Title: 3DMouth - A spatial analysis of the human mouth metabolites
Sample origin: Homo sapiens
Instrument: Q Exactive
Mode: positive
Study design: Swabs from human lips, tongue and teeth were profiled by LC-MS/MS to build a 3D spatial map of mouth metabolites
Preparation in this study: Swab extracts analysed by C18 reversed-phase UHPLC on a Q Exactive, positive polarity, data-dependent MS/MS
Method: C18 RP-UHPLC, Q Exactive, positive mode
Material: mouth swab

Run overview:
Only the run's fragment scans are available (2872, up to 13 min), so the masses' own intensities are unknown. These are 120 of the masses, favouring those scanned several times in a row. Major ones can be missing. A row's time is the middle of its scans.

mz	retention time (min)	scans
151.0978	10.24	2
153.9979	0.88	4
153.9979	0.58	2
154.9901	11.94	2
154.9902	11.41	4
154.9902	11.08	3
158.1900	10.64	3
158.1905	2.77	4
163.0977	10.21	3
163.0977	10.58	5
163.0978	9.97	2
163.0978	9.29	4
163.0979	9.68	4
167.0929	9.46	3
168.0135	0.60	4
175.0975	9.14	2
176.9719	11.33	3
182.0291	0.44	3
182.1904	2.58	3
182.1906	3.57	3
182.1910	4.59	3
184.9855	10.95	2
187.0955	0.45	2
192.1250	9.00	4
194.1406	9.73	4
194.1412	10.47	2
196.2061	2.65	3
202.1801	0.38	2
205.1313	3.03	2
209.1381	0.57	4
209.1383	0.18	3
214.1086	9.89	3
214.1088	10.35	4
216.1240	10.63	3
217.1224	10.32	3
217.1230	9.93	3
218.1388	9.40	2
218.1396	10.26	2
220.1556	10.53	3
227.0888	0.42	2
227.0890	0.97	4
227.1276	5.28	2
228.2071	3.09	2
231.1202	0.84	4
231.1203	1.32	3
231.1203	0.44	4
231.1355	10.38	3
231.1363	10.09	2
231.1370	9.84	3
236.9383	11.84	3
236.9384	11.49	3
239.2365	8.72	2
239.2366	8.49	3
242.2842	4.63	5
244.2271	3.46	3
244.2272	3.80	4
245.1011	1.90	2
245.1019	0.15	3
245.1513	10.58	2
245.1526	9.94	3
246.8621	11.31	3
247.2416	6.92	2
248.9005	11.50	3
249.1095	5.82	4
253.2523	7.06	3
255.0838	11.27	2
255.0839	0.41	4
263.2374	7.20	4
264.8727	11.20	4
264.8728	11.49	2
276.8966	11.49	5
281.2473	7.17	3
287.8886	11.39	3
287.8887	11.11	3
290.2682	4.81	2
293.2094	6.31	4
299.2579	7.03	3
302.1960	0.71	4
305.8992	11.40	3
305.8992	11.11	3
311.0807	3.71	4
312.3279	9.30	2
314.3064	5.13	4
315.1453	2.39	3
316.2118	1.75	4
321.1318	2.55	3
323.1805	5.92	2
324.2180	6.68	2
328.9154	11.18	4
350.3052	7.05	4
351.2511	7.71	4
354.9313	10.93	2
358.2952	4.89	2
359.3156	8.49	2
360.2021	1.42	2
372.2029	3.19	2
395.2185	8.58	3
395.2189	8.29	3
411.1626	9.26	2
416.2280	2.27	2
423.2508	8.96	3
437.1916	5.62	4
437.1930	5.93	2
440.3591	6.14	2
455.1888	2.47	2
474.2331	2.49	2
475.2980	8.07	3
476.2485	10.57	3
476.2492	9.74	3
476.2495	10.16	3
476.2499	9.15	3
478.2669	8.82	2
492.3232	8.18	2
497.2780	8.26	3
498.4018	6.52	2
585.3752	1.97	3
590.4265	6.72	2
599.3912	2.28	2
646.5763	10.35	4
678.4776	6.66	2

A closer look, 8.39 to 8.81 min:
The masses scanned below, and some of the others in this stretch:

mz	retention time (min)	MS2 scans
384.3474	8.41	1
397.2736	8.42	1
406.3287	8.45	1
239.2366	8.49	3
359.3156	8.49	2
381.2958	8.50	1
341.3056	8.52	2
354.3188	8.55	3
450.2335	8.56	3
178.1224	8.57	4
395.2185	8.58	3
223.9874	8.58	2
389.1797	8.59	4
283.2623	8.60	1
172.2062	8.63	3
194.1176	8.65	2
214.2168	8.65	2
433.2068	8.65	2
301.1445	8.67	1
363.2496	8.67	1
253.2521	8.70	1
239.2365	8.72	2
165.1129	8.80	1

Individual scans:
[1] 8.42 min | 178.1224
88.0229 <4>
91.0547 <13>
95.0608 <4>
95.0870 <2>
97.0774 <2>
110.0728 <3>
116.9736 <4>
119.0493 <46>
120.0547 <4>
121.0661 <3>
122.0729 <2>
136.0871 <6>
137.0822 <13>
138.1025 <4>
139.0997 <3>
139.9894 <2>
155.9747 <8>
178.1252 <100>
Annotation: Losses from the precursor: C3H9N to 119.0493. Small ions: 121.0661 C8H9O+, 91.0547 C7H7+. Possible markers: 91.0547 (benzyl or tropylium). Candidate ion formulas, none certain: C11H16NO+, score 0.14. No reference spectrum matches.

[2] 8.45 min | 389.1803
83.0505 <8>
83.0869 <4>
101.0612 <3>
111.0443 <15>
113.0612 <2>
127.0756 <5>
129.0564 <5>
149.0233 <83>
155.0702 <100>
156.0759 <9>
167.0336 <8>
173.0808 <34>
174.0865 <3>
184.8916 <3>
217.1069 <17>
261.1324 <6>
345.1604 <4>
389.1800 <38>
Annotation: Tentatively 1,4,7,14,17-pentaoxacyclotricosane-8,13,18,23-tetrone, O=C1CCCCC(=O)OCCOC(=O)CCCCC(=O)OCCOCCO1 (C18H28O9, [M+H]+).
Possible structures for C18H28O9 [M+H]+ (probability): 1,4,7,14,17-pentaoxacyclotricosane-8,13,18,23-tetrone, O=C1CCCCC(=O)OCCOC(=O)CCCCC(=O)OCCOCCO1: 0.65 | not listed: 0.35
Peak assignments: 83.0505: C5H7O+ | 111.0443: C6H7O2+ | 127.0756: C7H11O2+ | 129.0564: C6H9O3+ | 149.0233: C8H5O3+ | 155.0702: C8H11O3+ | 167.0336: C8H7O4+ | 173.0808: C8H13O4+ | 217.1069: C10H17O5+ | 261.1324: C12H21O6+ | 389.1800: C18H29O9+ precursor

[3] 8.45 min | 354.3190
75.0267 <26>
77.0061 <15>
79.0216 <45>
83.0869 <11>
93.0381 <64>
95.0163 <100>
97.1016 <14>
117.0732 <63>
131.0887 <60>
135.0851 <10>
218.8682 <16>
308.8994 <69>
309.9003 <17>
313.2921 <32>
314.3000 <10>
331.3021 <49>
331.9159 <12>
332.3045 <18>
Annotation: Small ions: 97.1016 C7H13+, 83.0869 C6H11+. Formula: undetermined. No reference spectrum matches.

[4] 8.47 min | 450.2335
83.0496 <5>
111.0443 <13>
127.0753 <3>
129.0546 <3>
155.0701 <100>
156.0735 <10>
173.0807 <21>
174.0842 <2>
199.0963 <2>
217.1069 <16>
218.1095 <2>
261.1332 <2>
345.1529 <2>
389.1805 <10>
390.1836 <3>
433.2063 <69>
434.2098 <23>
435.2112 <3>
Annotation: [M+NH4]+ of C20H32O10, probably 1,4,7,14,17,20-hexaoxacyclohexacosane-8,13,21,26-tetrone, O=C1CCCCC(=O)OCCOCCOC(=O)CCCCC(=O)OCCOCCO1.
Possible structures for C20H32O10 [M+NH4]+ (probability): 1,4,7,14,17,20-hexaoxacyclohexacosane-8,13,21,26-tetrone, O=C1CCCCC(=O)OCCOCCOC(=O)CCCCC(=O)OCCOCCO1: 0.74 | not listed: 0.26
Peak assignments: 83.0496: C5H7O+ | 111.0443: C6H7O2+ | 155.0701: C8H11O3+ | 173.0807: C8H13O4+ | 217.1069: C10H17O5+ | 389.1805: C18H29O9+ | 433.2063: C20H33O10+

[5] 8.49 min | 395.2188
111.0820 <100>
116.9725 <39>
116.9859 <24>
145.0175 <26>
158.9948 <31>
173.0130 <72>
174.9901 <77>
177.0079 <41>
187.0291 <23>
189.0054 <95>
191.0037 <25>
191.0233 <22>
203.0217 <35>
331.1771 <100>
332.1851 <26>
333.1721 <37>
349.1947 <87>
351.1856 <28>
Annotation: Reads as metal adduct ion.

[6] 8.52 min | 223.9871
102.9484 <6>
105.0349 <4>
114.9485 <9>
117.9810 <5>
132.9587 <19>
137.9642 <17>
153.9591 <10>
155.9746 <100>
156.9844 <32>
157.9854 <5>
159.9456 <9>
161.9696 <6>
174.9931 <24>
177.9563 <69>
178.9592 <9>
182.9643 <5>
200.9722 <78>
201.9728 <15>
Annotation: Reads as inorganic or metal-containing ion.

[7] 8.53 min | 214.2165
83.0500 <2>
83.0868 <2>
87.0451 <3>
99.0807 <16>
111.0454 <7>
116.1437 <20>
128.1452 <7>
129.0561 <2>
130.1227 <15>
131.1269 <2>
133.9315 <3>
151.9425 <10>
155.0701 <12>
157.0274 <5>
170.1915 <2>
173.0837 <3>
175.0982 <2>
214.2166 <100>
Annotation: Likely formula C13H27NO ([M+H]+, ion C13H28NO+). A better scan would help confirm this.
Peak assignments: 83.0500: C5H7O+ | 83.0868: C6H11+ | 99.0807: C6H11O+ | 116.1437: C7H18N+ | 128.1452: C8H18N+ | 130.1227: C7H16NO+ | 170.1915: C11H24N+ | 214.2166: C13H28NO+ precursor

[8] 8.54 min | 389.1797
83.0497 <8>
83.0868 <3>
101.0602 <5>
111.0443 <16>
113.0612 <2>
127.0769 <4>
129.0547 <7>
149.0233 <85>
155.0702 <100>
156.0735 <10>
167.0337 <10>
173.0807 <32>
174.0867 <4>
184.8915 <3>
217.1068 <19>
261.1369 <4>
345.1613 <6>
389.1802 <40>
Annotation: Tentatively 1,4,7,14,17-pentaoxacyclotricosane-8,13,18,23-tetrone, O=C1CCCCC(=O)OCCOC(=O)CCCCC(=O)OCCOCCO1 (C18H28O9, [M+H]+).
Possible structures for C18H28O9 [M+H]+ (probability): 1,4,7,14,17-pentaoxacyclotricosane-8,13,18,23-tetrone, O=C1CCCCC(=O)OCCOC(=O)CCCCC(=O)OCCOCCO1: 0.65 | not listed: 0.35
Peak assignments: 83.0497: C5H7O+ | 101.0602: C5H9O2+ | 111.0443: C6H7O2+ | 127.0769: C7H11O2+ | 129.0547: C6H9O3+ | 149.0233: C8H5O3+ | 155.0702: C8H11O3+ | 167.0337: C8H7O4+ | 173.0807: C8H13O4+ | 217.1068: C10H17O5+ | 389.1802: C18H29O9+ precursor

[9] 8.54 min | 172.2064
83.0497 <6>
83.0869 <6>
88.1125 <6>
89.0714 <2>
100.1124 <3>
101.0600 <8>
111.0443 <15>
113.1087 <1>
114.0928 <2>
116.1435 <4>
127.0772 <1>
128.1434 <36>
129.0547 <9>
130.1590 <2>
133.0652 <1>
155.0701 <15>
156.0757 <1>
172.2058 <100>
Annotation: Likely formula C11H25N ([M+H]+, ion C11H26N+). Class: Organonitrogen compounds. A better scan would help confirm this.
Peak assignments: 83.0869: C6H11+ | 88.1125: C5H14N+ | 100.1124: C6H14N+ | 116.1435: C7H18N+ | 128.1434: C8H18N+ | 130.1590: C8H20N+ | 172.2058: C11H26N+ precursor

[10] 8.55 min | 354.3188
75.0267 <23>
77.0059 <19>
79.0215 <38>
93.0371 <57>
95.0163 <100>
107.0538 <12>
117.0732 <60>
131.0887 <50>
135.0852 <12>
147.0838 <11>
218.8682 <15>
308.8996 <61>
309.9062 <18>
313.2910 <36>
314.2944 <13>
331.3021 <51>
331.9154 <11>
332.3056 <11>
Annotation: Formula: undetermined. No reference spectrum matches.

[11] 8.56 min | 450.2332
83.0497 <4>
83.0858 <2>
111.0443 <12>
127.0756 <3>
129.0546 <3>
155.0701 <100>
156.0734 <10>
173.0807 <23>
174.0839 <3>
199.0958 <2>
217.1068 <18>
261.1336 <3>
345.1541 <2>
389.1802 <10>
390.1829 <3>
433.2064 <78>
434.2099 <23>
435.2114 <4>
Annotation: [M+NH4]+ of C20H32O10, probably 1,4,7,14,17,20-hexaoxacyclohexacosane-8,13,21,26-tetrone, O=C1CCCCC(=O)OCCOCCOC(=O)CCCCC(=O)OCCOCCO1.
Possible structures for C20H32O10 [M+NH4]+ (probability): 1,4,7,14,17,20-hexaoxacyclohexacosane-8,13,21,26-tetrone, O=C1CCCCC(=O)OCCOCCOC(=O)CCCCC(=O)OCCOCCO1: 0.74 | not listed: 0.26
Peak assignments: 83.0497: C5H7O+ | 111.0443: C6H7O2+ | 155.0701: C8H11O3+ | 173.0807: C8H13O4+ | 217.1068: C10H17O5+ | 389.1802: C18H29O9+ | 433.2064: C20H33O10+

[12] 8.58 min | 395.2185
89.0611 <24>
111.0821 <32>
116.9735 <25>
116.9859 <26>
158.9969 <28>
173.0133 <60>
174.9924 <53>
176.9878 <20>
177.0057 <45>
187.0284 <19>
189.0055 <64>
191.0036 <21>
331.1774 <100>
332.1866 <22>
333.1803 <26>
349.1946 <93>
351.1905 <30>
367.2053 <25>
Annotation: Small ions: 111.0821 C7H11O+, 89.0611 C4H9O2+. Possible markers: 89.0611 (polyethylene glycol unit). Formula: undetermined. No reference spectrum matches.

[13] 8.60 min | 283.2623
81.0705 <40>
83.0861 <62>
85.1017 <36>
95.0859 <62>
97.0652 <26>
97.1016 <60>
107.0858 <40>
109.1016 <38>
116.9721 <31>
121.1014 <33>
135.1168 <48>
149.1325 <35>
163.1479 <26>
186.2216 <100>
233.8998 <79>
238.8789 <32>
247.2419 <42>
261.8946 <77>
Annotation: Composition C18H35O2+; not identified further. A better scan would help confirm this.
Peak assignments: 81.0705: C6H9+ | 83.0861: C6H11+ | 85.1017: C6H13+ | 95.0859: C7H11+ | 97.0652: C6H9O+ | 97.1016: C7H13+ | 107.0858: C8H11+ | 109.1016: C8H13+ | 121.1014: C9H13+ | 135.1168: C10H15+ | 149.1325: C11H17+ | 247.2419: C18H31+

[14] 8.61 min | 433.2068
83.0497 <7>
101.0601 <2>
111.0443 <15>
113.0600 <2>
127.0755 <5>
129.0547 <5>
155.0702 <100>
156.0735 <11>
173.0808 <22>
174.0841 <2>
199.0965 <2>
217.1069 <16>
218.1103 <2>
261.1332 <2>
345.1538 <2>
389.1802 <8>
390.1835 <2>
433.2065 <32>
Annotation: Tentatively 1,4,7,14,17,20-hexaoxacyclohexacosane-8,13,21,26-tetrone, O=C1CCCCC(=O)OCCOCCOC(=O)CCCCC(=O)OCCOCCO1 (C20H32O10, [M+H]+).
Possible structures for C20H32O10 [M+H]+ (probability): 1,4,7,14,17,20-hexaoxacyclohexacosane-8,13,21,26-tetrone, O=C1CCCCC(=O)OCCOCCOC(=O)CCCCC(=O)OCCOCCO1: 0.67 | not listed: 0.33
Peak assignments: 83.0497: C5H7O+ | 111.0443: C6H7O2+ | 127.0755: C7H11O2+ | 129.0547: C6H9O3+ | 155.0702: C8H11O3+ | 173.0808: C8H13O4+ | 217.1069: C10H17O5+ | 389.1802: C18H29O9+ | 433.2065: C20H33O10+ precursor

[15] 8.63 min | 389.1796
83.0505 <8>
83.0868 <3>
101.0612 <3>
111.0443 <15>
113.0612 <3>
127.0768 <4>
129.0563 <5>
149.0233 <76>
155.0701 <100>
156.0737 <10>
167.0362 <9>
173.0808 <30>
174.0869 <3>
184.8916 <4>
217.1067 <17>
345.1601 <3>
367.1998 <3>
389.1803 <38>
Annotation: Tentatively 1,4,7,14,17-pentaoxacyclotricosane-8,13,18,23-tetrone, O=C1CCCCC(=O)OCCOC(=O)CCCCC(=O)OCCOCCO1 (C18H28O9, [M+H]+).
Possible structures for C18H28O9 [M+H]+ (probability): 1,4,7,14,17-pentaoxacyclotricosane-8,13,18,23-tetrone, O=C1CCCCC(=O)OCCOC(=O)CCCCC(=O)OCCOCCO1: 0.65 | not listed: 0.35
Peak assignments: 83.0505: C5H7O+ | 111.0443: C6H7O2+ | 127.0768: C7H11O2+ | 129.0563: C6H9O3+ | 149.0233: C8H5O3+ | 155.0701: C8H11O3+ | 173.0808: C8H13O4+ | 217.1067: C10H17O5+ | 389.1803: C18H29O9+ precursor

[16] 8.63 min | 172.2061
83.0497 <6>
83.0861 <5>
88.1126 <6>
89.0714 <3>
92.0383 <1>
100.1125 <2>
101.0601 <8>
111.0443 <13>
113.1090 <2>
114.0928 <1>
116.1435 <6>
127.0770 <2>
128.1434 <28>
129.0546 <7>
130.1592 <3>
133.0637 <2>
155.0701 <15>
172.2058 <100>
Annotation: Tentative composition C11H26N+. A better scan would help confirm this.

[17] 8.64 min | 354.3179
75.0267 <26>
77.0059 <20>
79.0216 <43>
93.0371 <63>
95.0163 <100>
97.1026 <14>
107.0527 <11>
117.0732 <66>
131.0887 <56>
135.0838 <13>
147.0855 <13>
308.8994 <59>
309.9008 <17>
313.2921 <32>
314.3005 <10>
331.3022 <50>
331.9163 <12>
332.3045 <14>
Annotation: Small ions: 97.1026 C7H13+. Formula: undetermined. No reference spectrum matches.

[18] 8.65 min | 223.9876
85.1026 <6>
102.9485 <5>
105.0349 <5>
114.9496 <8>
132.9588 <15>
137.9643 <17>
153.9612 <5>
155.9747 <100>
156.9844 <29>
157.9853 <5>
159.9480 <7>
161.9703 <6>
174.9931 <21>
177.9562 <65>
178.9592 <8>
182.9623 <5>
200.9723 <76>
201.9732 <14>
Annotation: Reads as inorganic or metal-containing ion.

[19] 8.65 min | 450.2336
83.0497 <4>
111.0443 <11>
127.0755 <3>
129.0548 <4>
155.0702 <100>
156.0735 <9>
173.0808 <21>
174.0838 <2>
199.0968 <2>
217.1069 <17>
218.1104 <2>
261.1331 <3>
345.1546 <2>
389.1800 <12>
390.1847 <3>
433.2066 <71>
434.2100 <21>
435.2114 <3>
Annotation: [M+NH4]+ of C20H32O10, probably 1,4,7,14,17,20-hexaoxacyclohexacosane-8,13,21,26-tetrone, O=C1CCCCC(=O)OCCOCCOC(=O)CCCCC(=O)OCCOCCO1.
Possible structures for C20H32O10 [M+NH4]+ (probability): 1,4,7,14,17,20-hexaoxacyclohexacosane-8,13,21,26-tetrone, O=C1CCCCC(=O)OCCOCCOC(=O)CCCCC(=O)OCCOCCO1: 0.74 | not listed: 0.26
Peak assignments: 83.0497: C5H7O+ | 111.0443: C6H7O2+ | 129.0548: C6H9O3+ | 155.0702: C8H11O3+ | 173.0808: C8H13O4+ | 217.1069: C10H17O5+ | 389.1800: C18H29O9+ | 433.2066: C20H33O10+

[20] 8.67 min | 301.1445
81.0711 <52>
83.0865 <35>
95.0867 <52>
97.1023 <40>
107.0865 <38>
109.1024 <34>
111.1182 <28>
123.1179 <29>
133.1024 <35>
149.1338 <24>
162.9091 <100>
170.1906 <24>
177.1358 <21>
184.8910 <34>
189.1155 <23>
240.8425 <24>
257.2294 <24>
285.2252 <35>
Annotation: Tentative composition C18H21O4+. A better scan would help confirm this.
Peak assignments: 81.0711: C6H9+ | 83.0865: C6H11+ | 95.0867: C7H11+ | 97.1023: C7H13+ | 107.0865: C8H11+ | 109.1024: C8H13+ | 111.1182: C8H15+ | 123.1179: C9H15+ | 133.1024: C10H13+ | 149.1338: C11H17+

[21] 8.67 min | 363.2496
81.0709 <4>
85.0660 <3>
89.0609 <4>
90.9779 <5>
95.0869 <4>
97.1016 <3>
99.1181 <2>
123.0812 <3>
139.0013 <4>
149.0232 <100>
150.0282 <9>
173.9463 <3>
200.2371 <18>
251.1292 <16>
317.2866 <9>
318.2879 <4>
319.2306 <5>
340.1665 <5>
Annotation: Tentatively Diheptyl phthalate, CCCCCCCOC(=O)c1ccccc1C(=O)OCCCCCCC or a related isomer (C22H34O4, [M+H]+).
Possible structures for C22H34O4 [M+H]+ (probability): Diheptyl phthalate, CCCCCCCOC(=O)c1ccccc1C(=O)OCCCCCCC: 0.14 | Diisoheptyl phthalate, CC(C)CCCCOC(=O)c1ccccc1C(=O)OCCCCC(C)C: 0.05 | 2-O-nonyl 1-O-pentyl benzene-1,2-dicarboxylate, CCCCCCCCCOC(=O)c1ccccc1C(=O)OCCCCC: 0.04 | 2-tetradecoxycarbonylbenzoic acid, CCCCCCCCCCCCCCOC(=O)c1ccccc1C(=O)O: 0.03 | not listed: 0.74
Peak assignments: 81.0709: C6H9+ | 95.0869: C7H11+ | 149.0232: C8H5O3+ | 251.1292: C14H19O4+ | 319.2306: C20H31O3+

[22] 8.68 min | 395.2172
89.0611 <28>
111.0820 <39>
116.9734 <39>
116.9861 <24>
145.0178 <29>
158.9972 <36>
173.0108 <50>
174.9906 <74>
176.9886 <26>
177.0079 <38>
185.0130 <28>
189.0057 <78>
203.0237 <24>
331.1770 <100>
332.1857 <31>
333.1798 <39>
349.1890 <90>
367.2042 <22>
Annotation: Small ions: 111.0820 C7H11O+, 89.0611 C4H9O2+. Possible markers: 89.0611 (polyethylene glycol unit). Formula: undetermined. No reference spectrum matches.

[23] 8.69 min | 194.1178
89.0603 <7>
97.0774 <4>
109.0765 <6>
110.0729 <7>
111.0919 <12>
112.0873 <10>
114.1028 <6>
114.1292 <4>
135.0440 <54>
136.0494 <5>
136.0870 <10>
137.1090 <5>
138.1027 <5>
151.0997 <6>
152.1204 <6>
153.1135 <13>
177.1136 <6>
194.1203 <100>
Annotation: Losses from the precursor: C3H9N to 135.0440. Small ions: 137.1090 C8H13N2+, 114.1292 C7H16N+, 89.0603 C4H9O2+. Candidate ion formulas, none certain: C11H16NO2+, score 0.29. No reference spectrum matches.

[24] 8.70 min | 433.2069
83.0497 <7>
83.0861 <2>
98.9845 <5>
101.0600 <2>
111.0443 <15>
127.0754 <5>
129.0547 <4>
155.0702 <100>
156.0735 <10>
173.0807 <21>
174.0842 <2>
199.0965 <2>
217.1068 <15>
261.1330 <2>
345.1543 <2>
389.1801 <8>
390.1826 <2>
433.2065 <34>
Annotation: Tentatively 1,4,7,14,17,20-hexaoxacyclohexacosane-8,13,21,26-tetrone, O=C1CCCCC(=O)OCCOCCOC(=O)CCCCC(=O)OCCOCCO1 (C20H32O10, [M+H]+).
Possible structures for C20H32O10 [M+H]+ (probability): 1,4,7,14,17,20-hexaoxacyclohexacosane-8,13,21,26-tetrone, O=C1CCCCC(=O)OCCOCCOC(=O)CCCCC(=O)OCCOCCO1: 0.67 | not listed: 0.33
Peak assignments: 83.0497: C5H7O+ | 111.0443: C6H7O2+ | 127.0754: C7H11O2+ | 129.0547: C6H9O3+ | 155.0702: C8H11O3+ | 173.0807: C8H13O4+ | 217.1068: C10H17O5+ | 389.1801: C18H29O9+ | 433.2065: C20H33O10+ precursor

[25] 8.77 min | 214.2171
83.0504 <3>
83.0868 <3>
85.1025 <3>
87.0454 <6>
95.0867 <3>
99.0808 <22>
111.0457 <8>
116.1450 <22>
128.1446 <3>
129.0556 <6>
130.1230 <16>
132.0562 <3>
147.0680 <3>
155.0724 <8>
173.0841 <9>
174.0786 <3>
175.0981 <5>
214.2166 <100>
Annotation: Likely formula C13H27NO ([M+H]+, ion C13H28NO+). A better scan would help confirm this.
Peak assignments: 83.0504: C5H7O+ | 83.0868: C6H11+ | 85.1025: C6H13+ | 95.0867: C7H11+ | 99.0808: C6H11O+ | 116.1450: C7H18N+ | 128.1446: C8H18N+ | 130.1230: C7H16NO+ | 214.2166: C13H28NO+ precursor

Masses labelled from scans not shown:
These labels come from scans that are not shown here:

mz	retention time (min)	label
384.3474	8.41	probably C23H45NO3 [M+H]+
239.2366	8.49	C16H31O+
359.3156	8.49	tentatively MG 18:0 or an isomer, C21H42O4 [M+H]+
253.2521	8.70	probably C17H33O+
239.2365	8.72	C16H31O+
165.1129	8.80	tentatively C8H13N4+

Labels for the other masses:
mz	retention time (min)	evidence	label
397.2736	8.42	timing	probably [M+K]+ of the molecule that gives 359.3156 (tentatively MG 18:0 or an isomer)
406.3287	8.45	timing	probably [M+Na]+ of the molecule that gives 384.3474 (C23H45NO3)
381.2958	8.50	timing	probably [M+Na]+ of the molecule that gives 359.3156 (tentatively MG 18:0 or an isomer)
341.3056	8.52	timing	probably [M+H-H2O]+ of the molecule that gives 359.3156 (tentatively MG 18:0 or an isomer)
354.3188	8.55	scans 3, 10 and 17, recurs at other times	unlabelled (perhaps background, or a peak's tail)
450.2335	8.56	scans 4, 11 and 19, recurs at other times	likely 1,4,7,14,17,20-hexaoxacyclohexacosane-8,13,21,26-tetrone, C20H32O10 [M+NH4]+, usually a lab contaminant (perhaps background, or a peak's tail)
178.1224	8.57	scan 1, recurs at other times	unlabelled (perhaps background, or a peak's tail)
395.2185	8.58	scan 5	probably a metal adduct ion
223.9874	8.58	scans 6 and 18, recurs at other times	probably an inorganic or metal-containing ion (perhaps background, or a peak's tail)
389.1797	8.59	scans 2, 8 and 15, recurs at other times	tentatively 1,4,7,14,17-pentaoxacyclotricosane-8,13,18,23-tetrone, C18H28O9 [M+H]+, usually a lab contaminant (perhaps background, or a peak's tail)
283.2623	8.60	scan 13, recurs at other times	probably C18H35O2+ (perhaps background, or a peak's tail)
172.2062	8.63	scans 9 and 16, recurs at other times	probably C11H25N [M+H]+ (perhaps background, or a peak's tail)
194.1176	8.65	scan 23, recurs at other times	unlabelled (perhaps background, or a peak's tail)
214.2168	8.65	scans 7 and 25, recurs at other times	probably C13H27NO [M+H]+ (perhaps background, or a peak's tail)
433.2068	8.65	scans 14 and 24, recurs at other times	tentatively 1,4,7,14,17,20-hexaoxacyclohexacosane-8,13,21,26-tetrone, C20H32O10 [M+H]+, usually a lab contaminant (perhaps background, or a peak's tail)
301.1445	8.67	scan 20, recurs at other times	tentatively C18H21O4+ (perhaps background, or a peak's tail)
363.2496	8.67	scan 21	tentatively Diheptyl phthalate or an isomer, C22H34O4 [M+H]+, usually a lab contaminant

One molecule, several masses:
- At 8.41 min, 2 masses probably come from one molecule, C23H45NO3: 384.3474 [M+H]+ and 406.3287 [M+Na]+.
- At 8.49 min, 4 masses probably come from one molecule, tentatively MG 18:0 or an isomer (C21H42O4): 359.3156 [M+H]+, 381.2958 [M+Na]+, 397.2736 [M+K]+ and 341.3056 [M+H-H2O]+.